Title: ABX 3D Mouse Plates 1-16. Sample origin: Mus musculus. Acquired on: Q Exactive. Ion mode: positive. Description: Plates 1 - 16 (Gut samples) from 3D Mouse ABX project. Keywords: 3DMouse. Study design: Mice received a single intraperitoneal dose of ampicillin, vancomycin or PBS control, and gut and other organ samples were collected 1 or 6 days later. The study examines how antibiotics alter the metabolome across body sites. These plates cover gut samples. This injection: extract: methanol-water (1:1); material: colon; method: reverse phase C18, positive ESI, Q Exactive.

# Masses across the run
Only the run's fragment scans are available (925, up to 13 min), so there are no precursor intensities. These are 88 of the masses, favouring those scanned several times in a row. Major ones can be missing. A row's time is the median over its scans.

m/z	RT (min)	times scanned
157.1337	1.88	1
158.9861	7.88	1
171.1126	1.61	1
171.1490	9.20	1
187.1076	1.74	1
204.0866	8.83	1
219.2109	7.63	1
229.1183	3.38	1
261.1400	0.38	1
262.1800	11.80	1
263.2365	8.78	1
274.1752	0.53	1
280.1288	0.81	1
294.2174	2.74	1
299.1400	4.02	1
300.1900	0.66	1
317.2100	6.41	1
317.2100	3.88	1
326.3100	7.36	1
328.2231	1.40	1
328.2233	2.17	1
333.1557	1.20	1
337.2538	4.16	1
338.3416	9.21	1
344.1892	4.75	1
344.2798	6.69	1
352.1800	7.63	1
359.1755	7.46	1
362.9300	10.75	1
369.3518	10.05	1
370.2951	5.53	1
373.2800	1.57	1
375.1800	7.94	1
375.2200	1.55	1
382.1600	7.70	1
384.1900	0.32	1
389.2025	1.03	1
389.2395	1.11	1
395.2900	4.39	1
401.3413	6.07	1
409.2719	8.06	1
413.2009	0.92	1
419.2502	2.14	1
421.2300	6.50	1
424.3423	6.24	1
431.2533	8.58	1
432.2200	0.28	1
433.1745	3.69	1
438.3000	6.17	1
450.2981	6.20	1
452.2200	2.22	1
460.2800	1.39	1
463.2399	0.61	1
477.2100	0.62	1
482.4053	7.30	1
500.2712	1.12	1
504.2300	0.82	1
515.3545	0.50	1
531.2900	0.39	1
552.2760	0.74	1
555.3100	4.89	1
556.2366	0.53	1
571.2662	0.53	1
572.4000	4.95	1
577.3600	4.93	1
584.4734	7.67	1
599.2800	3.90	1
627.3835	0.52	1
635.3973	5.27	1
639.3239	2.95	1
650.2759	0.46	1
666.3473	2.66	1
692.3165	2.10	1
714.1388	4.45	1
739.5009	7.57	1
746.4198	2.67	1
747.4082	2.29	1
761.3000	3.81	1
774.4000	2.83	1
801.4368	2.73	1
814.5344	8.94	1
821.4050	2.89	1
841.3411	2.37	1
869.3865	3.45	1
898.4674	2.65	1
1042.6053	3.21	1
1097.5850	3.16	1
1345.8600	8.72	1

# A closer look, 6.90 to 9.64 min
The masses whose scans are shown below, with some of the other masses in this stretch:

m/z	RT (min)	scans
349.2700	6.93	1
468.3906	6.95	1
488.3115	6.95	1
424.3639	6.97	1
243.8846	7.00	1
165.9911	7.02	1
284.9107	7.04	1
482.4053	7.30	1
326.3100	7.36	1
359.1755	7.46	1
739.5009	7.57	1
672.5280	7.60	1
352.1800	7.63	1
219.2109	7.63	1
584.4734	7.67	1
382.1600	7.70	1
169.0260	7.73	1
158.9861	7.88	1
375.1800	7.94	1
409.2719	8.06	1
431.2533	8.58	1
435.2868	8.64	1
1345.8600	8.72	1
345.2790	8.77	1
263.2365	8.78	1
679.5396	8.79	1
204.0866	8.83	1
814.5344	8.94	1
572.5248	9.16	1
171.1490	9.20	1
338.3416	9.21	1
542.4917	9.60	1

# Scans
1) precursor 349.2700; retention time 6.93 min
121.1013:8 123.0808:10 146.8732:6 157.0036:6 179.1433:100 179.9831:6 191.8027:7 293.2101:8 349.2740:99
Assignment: By mass alone: 123.0808 C8H11O+, 121.1013 C9H13+.

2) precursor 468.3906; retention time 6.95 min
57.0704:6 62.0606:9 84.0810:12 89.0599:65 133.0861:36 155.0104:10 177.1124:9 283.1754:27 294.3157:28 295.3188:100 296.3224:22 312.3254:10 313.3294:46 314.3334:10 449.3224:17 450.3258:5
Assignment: Tentative composition C24H54NO7+. This scan alone may not settle the call.

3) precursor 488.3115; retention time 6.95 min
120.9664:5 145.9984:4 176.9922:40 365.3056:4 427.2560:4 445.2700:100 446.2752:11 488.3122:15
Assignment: Probably LPE O-18:1, C23H48NO6P, as [M+Na]+.
Peak assignments: 176.9922 C3H7NaO5P+; 445.2700 C21H43NaO6P+ (C2H5N lost); 488.3122 C23H48NNaO6P+ precursor

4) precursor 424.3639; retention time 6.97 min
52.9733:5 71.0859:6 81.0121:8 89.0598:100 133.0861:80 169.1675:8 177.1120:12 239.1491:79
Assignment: Likely Laureth-5, CCCCCCCCCCCCOCCOCCOCCOCCOCCO or a close isomer (C22H46O6, [M+NH4]+).
Peak assignments: 71.0859 C5H11+; 239.1491 C10H23O6+
Ranked candidates for C22H46O6 [M+NH4]+: Laureth-5, CCCCCCCCCCCCOCCOCCOCCOCCOCCO: 0.48; CCCCCCCCCCC(C)OCCOCCOCCOCCOCCO: 0.17; CCCCCCCCCC(CC)OCCOCCOCCOCCOCCO: 0.09; CCCCCCCC(CCCC)OCCOCCOCCOCCOCCO: 0.04; not listed: 0.22

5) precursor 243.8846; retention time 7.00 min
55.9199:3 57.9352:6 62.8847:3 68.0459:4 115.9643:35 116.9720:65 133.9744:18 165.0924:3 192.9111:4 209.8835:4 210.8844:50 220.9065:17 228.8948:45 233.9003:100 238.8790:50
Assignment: Reads as inorganic or metal-containing ion.

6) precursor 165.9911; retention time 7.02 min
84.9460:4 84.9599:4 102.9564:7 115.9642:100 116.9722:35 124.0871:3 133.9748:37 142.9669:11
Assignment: Reads as inorganic or metal-containing ion.

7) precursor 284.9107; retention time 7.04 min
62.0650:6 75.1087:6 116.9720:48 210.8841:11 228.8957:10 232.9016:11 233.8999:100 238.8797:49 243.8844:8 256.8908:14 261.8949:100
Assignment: Reads as inorganic or metal-containing ion.

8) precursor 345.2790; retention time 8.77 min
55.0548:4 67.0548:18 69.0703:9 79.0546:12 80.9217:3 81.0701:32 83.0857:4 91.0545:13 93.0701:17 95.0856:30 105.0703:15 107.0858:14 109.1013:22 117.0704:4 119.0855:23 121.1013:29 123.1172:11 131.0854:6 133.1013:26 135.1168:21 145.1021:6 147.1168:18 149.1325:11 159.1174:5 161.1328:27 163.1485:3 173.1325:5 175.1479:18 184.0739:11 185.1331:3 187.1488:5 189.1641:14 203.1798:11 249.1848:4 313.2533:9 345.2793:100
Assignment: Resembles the [M+H]+ spectrum of FA 22:5 (m/z 331.2632); the precursor differs by +CH2. (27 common, 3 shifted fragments) Ion C23H37O2+, neutral C23H36O2. Likely change: one more CH2 (methylated form or homolog). The formula is firmer than the structure.
Peak assignments: 79.0546 C6H7+; 81.0701 C6H9+; 83.0857 C6H11+; 91.0545 C7H7+; 93.0701 C7H9+; 95.0856 C7H11+; 105.0703 C8H9+; 107.0858 C8H11+; 109.1013 C8H13+; 117.0704 C9H9+; 119.0855 C9H11+; 121.1013 C9H13+; 123.1172 C9H15+; 131.0854 C10H11+; 133.1013 C10H13+; 135.1168 C10H15+; 145.1021 C11H13+; 147.1168 C11H15+; 149.1325 C11H17+; 159.1174 C12H15+; 161.1328 C12H17+; 163.1485 C12H19+; 173.1325 C13H17+; 175.1479 C13H19+; 187.1488 C14H19+; 189.1641 C14H21+; 203.1798 C15H23+; 249.1848 C16H25O2+ (C7H12 lost); 313.2533 C22H33O+ (CH4O lost); 345.2793 C23H37O2+ precursor

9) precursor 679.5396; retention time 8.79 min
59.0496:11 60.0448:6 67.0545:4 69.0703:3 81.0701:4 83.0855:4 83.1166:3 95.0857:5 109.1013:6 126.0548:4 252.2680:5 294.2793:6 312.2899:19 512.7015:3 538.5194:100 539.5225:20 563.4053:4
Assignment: Ion C36H76N2O7P+, likely [M+H]+ of C36H75N2O7P; structure open.
Peak assignments: 59.0496 C3H7O+; 60.0448 C2H6NO+; 67.0545 C5H7+; 81.0701 C6H9+; 95.0857 C7H11+; 109.1013 C8H13+; 252.2680 C17H34N+; 294.2793 C19H36NO+; 312.2899 C19H38NO2+; 538.5194 C34H68NO3+

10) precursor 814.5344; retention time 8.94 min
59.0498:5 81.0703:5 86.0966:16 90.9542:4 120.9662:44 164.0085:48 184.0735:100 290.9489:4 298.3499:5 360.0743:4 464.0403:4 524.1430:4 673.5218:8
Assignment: The ion is C45H78NNaO8P+. This ion alone may not settle the call.
Peak assignments: 59.0498 C3H7O+; 81.0703 C6H9+; 86.0966 C5H12N+; 164.0085 C2H8NNaO4P+

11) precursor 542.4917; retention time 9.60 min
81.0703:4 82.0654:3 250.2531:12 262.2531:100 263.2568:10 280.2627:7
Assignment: Tentatively the lipid Cer 36:4;O2 (C36H65NO3, [M+H-H2O]+).
Peak assignments: 250.2531 C17H32N+; 262.2531 C18H32N+; 280.2627 C18H34NO+

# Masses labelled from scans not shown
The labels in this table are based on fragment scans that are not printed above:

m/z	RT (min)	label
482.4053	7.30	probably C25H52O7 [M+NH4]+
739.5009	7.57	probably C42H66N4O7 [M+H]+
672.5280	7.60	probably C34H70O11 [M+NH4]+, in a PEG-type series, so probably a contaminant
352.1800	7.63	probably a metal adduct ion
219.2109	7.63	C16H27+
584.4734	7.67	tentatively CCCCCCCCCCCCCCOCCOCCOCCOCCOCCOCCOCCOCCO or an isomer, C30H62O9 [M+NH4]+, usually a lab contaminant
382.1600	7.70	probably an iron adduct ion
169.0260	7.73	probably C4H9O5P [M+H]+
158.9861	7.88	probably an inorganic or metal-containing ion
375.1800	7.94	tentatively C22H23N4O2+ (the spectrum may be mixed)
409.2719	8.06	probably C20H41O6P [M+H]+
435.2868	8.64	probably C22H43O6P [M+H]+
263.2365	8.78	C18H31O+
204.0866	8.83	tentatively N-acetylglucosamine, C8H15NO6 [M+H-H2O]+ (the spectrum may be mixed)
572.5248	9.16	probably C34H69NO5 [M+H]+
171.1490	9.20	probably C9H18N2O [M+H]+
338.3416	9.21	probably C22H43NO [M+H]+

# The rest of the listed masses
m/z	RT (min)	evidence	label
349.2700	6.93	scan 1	unassigned
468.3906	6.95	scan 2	tentatively C24H54NO7+
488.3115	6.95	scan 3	likely LPE O-18:1, C23H48NO6P [M+Na]+
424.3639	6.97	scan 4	likely Laureth-5 or an isomer, C22H46O6 [M+NH4]+, usually a lab contaminant
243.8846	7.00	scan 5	probably an inorganic or metal-containing ion
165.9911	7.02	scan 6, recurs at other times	probably an inorganic or metal-containing ion (perhaps background, or a peak's tail)
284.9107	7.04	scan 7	probably an inorganic or metal-containing ion
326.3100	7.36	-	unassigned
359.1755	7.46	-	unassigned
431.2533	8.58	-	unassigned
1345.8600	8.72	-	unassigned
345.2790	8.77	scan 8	probably C23H36O2 [M+H]+
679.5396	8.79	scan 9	probably C36H75N2O7P [M+H]+
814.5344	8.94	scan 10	probably C45H78NNaO8P+
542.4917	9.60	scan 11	tentatively Cer 36:4;O2, C36H65NO3 [M+H-H2O]+